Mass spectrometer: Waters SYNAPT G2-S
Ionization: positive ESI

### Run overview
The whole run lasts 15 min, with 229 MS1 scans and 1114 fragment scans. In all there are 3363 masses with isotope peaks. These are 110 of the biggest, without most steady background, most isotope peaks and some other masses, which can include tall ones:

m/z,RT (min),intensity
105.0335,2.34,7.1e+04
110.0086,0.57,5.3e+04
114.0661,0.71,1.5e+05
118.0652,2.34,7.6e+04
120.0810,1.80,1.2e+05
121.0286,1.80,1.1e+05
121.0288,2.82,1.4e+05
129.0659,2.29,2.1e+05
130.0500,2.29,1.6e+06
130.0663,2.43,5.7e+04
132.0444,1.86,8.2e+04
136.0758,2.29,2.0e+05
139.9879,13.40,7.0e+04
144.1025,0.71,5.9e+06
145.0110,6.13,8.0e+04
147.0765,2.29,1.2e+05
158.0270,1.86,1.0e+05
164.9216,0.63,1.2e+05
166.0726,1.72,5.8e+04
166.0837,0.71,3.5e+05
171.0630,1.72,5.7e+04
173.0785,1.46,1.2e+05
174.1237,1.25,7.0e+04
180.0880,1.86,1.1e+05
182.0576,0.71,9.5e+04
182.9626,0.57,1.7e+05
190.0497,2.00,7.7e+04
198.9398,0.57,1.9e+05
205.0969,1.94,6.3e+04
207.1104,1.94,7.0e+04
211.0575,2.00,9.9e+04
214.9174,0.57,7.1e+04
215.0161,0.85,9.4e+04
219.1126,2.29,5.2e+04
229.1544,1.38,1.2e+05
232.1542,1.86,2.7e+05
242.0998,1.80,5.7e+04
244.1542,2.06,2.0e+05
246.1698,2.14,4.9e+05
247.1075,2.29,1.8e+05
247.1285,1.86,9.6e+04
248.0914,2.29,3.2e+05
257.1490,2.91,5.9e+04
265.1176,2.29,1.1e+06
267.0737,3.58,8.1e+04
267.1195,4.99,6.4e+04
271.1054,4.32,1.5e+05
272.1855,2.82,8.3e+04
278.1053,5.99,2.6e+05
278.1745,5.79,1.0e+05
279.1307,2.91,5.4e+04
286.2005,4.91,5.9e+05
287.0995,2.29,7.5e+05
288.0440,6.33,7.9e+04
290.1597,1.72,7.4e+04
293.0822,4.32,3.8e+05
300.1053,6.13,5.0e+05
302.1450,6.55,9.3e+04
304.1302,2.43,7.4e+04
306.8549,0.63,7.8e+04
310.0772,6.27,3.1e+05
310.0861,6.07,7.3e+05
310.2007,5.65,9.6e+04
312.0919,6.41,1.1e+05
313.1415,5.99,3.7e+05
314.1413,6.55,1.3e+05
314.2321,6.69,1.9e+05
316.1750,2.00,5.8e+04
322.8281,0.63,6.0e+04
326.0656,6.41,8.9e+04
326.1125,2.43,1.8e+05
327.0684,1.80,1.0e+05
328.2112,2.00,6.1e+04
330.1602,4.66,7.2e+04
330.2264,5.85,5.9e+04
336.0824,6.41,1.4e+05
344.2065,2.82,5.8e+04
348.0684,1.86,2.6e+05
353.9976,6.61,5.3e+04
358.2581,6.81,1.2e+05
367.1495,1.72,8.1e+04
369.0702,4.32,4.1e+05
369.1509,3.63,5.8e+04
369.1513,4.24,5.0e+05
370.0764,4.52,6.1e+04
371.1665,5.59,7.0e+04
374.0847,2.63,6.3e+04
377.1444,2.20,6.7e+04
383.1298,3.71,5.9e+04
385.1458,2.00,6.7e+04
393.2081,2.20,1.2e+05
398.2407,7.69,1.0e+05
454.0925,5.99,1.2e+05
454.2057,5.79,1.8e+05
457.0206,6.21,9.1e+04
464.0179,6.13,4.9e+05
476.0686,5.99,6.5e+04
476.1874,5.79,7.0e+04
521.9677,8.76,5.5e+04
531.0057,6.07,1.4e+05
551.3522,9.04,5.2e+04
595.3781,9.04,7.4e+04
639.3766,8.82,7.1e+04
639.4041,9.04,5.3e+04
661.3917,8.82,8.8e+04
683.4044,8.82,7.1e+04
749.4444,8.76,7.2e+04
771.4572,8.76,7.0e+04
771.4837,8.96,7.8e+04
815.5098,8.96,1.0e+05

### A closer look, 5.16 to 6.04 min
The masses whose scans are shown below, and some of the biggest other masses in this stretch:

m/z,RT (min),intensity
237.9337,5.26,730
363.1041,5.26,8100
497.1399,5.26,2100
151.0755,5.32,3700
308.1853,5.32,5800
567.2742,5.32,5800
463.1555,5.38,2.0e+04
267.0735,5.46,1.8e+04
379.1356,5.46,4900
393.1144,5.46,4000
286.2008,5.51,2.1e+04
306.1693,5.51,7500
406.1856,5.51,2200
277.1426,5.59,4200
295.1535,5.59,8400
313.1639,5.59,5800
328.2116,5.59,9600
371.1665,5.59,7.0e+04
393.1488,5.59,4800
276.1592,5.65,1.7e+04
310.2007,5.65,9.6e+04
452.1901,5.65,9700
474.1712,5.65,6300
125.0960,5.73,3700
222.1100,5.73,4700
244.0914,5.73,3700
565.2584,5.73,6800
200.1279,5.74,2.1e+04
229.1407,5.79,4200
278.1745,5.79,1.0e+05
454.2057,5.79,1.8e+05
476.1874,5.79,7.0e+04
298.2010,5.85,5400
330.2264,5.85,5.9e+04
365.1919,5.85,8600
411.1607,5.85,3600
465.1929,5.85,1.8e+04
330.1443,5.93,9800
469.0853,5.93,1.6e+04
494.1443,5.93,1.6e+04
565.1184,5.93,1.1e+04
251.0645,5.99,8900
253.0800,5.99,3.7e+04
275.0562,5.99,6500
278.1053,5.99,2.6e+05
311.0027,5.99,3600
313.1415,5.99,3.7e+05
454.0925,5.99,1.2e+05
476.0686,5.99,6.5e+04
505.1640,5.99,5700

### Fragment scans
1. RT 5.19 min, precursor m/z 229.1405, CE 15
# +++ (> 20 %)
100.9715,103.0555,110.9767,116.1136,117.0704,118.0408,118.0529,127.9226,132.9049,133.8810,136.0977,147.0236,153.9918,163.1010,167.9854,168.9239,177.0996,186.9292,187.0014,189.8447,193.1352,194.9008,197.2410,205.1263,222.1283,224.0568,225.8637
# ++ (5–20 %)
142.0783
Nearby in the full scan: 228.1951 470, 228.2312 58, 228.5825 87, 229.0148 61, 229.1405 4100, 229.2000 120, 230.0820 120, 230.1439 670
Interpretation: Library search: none. No formula scored well.

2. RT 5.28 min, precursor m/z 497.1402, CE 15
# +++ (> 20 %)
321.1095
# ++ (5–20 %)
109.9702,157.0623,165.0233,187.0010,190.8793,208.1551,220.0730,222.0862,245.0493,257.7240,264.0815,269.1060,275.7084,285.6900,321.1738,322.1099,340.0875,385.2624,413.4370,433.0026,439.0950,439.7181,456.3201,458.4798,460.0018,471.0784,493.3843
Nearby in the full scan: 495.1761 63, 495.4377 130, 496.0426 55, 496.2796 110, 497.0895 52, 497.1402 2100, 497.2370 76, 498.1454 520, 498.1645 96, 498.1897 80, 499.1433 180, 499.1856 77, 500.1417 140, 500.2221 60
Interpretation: Tentative composition C24H26NaO10+. This scan alone may not settle the call.
Peaks:
  321.1095 C18H18NaO4+
  245.0493 C6H13O10+
  157.0623 C9H10NaO+

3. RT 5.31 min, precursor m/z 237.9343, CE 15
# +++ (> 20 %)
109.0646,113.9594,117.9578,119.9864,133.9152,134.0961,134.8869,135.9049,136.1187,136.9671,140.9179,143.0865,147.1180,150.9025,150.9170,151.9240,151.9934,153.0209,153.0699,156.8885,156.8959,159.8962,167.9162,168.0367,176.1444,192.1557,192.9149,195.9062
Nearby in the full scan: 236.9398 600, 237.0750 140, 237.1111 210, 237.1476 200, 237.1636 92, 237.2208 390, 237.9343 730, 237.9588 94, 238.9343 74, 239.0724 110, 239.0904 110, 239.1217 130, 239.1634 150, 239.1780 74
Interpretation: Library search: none. No formula scored well. The spectrum may be mixed.

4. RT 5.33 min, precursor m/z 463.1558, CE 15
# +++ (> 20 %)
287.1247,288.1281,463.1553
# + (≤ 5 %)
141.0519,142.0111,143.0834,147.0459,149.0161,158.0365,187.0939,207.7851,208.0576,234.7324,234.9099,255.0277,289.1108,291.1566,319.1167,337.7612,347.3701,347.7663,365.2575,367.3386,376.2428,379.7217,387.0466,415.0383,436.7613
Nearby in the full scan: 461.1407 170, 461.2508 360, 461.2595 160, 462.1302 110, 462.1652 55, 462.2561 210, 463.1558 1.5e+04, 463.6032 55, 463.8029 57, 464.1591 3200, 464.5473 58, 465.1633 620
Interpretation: Tentative composition C21H28NaO10+. This scan alone may not settle the call.
Peaks:
  463.1553 C21H28NaO10+ (precursor)
  291.1566 C15H24NaO4+
  289.1108 C9H21O10+
  287.1247 C15H20NaO4+
  255.0277 C12H8NaO5+
  141.0519 C5H10NaO3+

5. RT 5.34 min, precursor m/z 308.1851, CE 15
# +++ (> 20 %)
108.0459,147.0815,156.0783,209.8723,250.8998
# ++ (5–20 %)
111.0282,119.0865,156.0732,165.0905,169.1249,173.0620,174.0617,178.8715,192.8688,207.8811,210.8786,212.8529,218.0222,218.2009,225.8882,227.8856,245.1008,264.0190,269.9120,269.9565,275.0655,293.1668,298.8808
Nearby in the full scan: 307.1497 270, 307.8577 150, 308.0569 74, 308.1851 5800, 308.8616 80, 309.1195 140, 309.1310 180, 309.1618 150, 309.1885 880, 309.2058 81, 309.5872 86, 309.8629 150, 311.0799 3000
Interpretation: Tentative composition C17H26NO4+. Some main peaks are unassigned, so the spectrum may be mixed.

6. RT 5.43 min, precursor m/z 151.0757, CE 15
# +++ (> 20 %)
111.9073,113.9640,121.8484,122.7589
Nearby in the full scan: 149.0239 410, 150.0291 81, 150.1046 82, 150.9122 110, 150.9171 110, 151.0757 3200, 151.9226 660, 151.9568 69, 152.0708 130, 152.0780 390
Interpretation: Tentative composition C9H11O2+. Some main peaks are unassigned, so the spectrum may be mixed.

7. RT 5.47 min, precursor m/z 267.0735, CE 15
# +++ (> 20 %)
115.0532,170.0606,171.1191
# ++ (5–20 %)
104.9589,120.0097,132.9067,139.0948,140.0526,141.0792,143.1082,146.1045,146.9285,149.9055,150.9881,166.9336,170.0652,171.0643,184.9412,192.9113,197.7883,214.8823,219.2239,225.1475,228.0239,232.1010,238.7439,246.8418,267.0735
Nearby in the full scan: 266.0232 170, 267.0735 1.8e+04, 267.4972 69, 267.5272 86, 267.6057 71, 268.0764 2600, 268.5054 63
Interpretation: Tentative composition C13H12N2NaO3+. This scan alone may not settle the call.
Ranked candidates for C13H12N2O3 [M+Na]+:
  2-[3-(1H-indol-2-yl)prop-2-enoylamino]acetic acid, O=C(O)CNC(=O)C=Cc1cc2ccccc2[nH]1, p=0.11
  Indolyl-3-acryloylglycine, O=C(O)CNC(=O)C=Cc1c[nH]c2ccccc12, p=0.04
  other, p=0.85
Peaks:
  267.0735 C13H12N2NaO3+ (precursor)
  170.0606 C11H8NO+ (loss of C2H4NNaO2)

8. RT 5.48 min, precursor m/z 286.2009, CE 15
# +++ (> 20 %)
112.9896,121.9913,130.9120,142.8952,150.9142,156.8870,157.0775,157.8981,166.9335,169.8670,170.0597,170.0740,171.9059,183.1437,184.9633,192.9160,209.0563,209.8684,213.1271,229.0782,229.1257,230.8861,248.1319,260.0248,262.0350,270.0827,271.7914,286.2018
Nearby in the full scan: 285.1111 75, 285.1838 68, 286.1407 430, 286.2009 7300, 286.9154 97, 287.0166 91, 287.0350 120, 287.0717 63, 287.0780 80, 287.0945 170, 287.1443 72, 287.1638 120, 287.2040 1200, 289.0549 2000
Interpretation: Tentative composition C15H28NO4+. This scan alone may not settle the call. Some main peaks are unassigned, so the spectrum may be mixed.

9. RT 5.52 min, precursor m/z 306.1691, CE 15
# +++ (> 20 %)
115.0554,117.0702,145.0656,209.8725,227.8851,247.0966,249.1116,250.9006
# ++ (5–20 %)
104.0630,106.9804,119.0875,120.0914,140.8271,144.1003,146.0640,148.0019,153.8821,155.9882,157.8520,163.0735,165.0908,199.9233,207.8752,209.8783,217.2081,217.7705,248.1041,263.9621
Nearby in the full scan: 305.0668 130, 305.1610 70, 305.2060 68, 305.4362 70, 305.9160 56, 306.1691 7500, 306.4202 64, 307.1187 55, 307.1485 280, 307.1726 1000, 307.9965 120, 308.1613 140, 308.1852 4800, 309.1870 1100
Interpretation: Tentative composition C17H24NO4+.
Peaks:
  249.1116 C14H17O4+ (loss of C3H7N)
  247.0966 C14H15O4+ (loss of C3H9N)
  165.0908 C10H13O2+
  145.0656 C10H9O+
  117.0702 C9H9+
  115.0554 C9H7+

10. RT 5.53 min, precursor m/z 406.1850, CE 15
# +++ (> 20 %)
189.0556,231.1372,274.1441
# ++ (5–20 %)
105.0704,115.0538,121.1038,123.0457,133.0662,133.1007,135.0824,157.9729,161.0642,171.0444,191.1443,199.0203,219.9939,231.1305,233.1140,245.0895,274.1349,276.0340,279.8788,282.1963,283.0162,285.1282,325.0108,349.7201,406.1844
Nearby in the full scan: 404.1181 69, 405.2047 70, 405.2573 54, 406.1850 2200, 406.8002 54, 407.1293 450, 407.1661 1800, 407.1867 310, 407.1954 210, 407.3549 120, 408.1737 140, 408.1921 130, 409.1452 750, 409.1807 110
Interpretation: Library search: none. No formula scored well. Mass differences fit C5H8O4 to 274.1441. By mass alone: 105.0704 C8H9+.

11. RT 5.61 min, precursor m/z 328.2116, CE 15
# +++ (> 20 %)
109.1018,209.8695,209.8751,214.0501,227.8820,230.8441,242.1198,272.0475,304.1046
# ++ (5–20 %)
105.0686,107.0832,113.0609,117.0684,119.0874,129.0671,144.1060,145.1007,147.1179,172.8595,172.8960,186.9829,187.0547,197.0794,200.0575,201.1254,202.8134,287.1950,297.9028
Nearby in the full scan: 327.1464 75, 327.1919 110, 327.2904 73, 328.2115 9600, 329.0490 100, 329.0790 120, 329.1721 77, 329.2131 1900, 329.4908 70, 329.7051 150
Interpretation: Composition C17H30NO5+; not identified further. Another ion of the same compound would help confirm this. Some main peaks are unassigned, so the spectrum may be mixed.

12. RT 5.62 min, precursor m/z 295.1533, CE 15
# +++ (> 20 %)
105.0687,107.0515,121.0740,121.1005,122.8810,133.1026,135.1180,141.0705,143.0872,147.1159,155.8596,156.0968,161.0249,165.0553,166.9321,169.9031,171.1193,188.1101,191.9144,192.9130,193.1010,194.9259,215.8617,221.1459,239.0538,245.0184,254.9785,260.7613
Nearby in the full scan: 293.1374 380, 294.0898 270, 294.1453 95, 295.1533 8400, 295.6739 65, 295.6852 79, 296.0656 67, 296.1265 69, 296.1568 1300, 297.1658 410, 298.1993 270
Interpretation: Tentative composition C16H23O5+. Some main peaks are unassigned, so the spectrum may be mixed.

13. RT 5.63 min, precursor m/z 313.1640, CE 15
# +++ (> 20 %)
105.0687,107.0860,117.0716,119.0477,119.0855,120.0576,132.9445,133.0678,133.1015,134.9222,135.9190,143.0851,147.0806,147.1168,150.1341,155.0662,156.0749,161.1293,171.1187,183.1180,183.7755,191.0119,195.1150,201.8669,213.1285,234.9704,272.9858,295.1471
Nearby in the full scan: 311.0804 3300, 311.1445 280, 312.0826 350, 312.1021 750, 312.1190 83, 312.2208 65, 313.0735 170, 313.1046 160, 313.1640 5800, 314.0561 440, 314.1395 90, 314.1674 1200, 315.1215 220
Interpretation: Tentative composition C16H25O6+.

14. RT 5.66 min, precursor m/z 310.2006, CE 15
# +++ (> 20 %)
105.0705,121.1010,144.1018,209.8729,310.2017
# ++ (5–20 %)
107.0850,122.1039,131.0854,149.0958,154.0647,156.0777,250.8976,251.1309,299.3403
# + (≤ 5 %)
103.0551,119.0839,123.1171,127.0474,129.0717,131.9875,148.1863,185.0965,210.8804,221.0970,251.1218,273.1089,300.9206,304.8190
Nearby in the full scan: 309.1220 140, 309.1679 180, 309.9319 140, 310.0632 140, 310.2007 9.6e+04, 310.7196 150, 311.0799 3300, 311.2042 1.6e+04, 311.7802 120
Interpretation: Tentative composition C17H28NO4+.
Peaks:
  310.2017 C17H28NO4+ (precursor)
  154.0647 C11H8N+
  149.0958 C10H13O+
  144.1018 C7H14NO2+
  131.0854 C10H11+
  123.1171 C9H15+
  121.1010 C9H13+
  107.0850 C8H11+
  105.0705 C8H9+
  103.0551 C8H7+

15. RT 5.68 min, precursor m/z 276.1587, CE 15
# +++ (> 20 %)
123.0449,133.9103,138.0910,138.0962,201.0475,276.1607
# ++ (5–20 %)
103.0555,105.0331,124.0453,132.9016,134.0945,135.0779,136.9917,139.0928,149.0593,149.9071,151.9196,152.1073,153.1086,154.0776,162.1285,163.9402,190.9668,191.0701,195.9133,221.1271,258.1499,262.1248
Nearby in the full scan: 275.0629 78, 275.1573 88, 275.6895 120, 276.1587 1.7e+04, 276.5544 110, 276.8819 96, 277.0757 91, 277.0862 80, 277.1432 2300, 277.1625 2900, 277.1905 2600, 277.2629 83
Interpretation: Tentative composition C16H22NO3+.
Peaks:
  276.1607 C16H22NO3+ (precursor)
  258.1499 C16H20NO2+ (loss of H2O)
  191.0701 C11H11O3+ (loss of C5H11N)
  162.1285 C11H16N+
  152.1073 C9H14NO+
  149.0593 C9H9O2+
  138.0910 C8H12NO+
  123.0449 C7H7O2+
  105.0331 C7H5O+
  103.0555 C8H7+

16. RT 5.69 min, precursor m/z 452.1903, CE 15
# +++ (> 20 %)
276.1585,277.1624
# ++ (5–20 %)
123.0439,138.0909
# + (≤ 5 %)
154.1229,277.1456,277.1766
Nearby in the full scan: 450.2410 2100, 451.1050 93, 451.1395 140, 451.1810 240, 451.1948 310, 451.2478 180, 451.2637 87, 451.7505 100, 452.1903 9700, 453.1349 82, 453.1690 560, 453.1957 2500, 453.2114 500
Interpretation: Ion C22H30NO9+, likely [M+H]+ of C22H29NO9; structure open. Class: Organooxygen compounds.
Peaks:
  276.1585 C16H22NO3+
  138.0909 C8H12NO+
  123.0439 C7H7O2+

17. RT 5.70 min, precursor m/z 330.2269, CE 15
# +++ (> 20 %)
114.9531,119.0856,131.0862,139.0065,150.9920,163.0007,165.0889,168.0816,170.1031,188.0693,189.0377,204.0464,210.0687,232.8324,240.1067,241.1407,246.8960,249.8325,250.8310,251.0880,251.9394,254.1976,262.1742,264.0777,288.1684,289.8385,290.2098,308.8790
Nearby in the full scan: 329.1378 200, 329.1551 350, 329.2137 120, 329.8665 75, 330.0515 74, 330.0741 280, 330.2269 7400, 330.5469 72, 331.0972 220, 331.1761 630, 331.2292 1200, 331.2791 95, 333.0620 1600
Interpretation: Tentative composition C17H32NO5+. This scan alone may not settle the call. Some main peaks are unassigned, so the spectrum may be mixed.

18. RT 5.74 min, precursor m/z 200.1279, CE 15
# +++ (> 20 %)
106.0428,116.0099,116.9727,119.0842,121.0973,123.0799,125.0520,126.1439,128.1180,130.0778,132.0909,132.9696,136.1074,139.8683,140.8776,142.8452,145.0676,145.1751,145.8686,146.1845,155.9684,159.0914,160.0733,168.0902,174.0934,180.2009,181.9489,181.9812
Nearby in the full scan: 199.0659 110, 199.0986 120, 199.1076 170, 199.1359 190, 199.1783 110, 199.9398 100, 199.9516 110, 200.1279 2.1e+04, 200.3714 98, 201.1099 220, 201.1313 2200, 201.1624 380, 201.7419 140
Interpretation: Tentative composition C10H18NO3+. Some main peaks are unassigned, so the spectrum may be mixed.

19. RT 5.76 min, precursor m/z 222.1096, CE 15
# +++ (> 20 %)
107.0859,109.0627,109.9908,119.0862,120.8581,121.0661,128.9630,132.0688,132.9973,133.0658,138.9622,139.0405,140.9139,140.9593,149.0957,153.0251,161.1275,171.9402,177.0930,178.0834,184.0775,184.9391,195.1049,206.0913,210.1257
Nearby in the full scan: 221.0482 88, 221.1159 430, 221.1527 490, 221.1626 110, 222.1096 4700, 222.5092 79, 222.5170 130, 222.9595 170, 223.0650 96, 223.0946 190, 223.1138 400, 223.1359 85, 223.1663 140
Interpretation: Tentative composition C10H17NNaO3+. Another ion of the same compound would help confirm this. Some main peaks are unassigned, so the spectrum may be mixed.

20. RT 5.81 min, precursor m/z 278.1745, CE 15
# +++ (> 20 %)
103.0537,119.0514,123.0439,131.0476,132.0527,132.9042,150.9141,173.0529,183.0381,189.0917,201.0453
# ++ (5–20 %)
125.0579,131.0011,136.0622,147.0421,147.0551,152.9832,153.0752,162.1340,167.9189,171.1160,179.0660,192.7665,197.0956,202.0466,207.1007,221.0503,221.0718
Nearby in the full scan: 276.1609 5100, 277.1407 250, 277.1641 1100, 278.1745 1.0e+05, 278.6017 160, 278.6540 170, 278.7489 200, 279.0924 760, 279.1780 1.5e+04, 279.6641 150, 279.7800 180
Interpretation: Tentative composition C16H24NO3+. Some main peaks are unassigned, so the spectrum may be mixed.

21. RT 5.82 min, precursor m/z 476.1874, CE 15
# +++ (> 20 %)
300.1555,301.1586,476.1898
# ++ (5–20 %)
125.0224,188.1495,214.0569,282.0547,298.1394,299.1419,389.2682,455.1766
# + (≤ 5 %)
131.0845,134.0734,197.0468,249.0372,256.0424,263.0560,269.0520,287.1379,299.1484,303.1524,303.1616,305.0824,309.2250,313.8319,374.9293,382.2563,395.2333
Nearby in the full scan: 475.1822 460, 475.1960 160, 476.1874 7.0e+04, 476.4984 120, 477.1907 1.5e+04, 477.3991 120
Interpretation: Ion C22H31NNaO9+, likely [M+Na]+ of C22H31NO9; structure open. Another ion of the same compound would help confirm this.
Peaks:
  476.1898 C22H31NNaO9+ (precursor)
  300.1555 C16H23NNaO3+
  214.0569 C5H12NO8+

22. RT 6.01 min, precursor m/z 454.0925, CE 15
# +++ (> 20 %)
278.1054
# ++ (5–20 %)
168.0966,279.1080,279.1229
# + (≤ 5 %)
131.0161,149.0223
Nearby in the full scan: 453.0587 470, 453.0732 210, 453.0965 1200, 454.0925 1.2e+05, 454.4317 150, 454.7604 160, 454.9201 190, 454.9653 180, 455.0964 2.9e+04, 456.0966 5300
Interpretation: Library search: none. Formula candidates: C18H20N3O9S+ 0.11.

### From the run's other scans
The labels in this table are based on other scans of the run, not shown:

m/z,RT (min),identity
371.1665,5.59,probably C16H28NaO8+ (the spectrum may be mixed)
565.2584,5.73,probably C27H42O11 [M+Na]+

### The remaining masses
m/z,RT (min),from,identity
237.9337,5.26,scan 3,unlabelled
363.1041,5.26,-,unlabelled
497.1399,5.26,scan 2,tentatively C24H26NaO10+
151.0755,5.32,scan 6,tentatively C9H11O2+ (the spectrum may be mixed)
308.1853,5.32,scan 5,tentatively C17H26NO4+ (the spectrum may be mixed)
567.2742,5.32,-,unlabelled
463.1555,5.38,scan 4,tentatively C21H28NaO10+
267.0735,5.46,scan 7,tentatively C13H12N2NaO3+
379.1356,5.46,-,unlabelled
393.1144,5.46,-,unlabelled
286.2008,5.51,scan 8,tentatively C15H28NO4+ (the spectrum may be mixed)
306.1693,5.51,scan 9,tentatively C17H24NO4+
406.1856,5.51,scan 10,unlabelled
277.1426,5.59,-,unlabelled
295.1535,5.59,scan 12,tentatively C16H23O5+ (the spectrum may be mixed)
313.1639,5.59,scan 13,tentatively C16H25O6+
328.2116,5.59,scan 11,probably C17H30NO5+ (the spectrum may be mixed)
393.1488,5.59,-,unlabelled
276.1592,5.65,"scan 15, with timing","C16H22NO3+, probably an in-source fragment of the molecule that gives 452.1901 (C22H29NO9)"
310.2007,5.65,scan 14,tentatively C17H28NO4+
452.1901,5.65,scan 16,probably C22H29NO9 [M+H]+
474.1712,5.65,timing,probably [M+Na]+ of the molecule that gives 452.1901 (C22H29NO9)
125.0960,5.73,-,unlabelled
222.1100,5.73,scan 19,tentatively C10H17NNaO3+ (the spectrum may be mixed)
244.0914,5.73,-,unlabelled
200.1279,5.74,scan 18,tentatively C10H18NO3+ (the spectrum may be mixed)
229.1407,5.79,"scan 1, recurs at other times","unlabelled (perhaps background, or a peak's tail)"
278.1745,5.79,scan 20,tentatively C16H24NO3+ (the spectrum may be mixed)
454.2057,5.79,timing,probably [M+H]+ of the molecule that gives 476.1874 (C22H31NO9)
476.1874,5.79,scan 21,probably C22H31NO9 [M+Na]+
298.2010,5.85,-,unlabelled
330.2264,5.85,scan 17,tentatively C17H32NO5+ (the spectrum may be mixed)
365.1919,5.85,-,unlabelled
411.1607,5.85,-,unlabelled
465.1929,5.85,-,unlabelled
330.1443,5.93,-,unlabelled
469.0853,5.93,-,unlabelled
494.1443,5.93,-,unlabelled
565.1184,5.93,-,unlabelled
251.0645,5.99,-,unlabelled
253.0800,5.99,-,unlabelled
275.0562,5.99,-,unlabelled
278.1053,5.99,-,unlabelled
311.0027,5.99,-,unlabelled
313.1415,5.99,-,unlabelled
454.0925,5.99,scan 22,unlabelled
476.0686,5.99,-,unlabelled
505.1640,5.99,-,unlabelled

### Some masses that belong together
- At 5.65 min, 3 masses probably come from one molecule, C22H29NO9: 452.1901 [M+H]+, 474.1712 [M+Na]+ and 276.1592 fragment.
- At 5.79 min, 2 masses probably come from one molecule, C22H31NO9: 476.1874 [M+Na]+ and 454.2057 [M+H]+.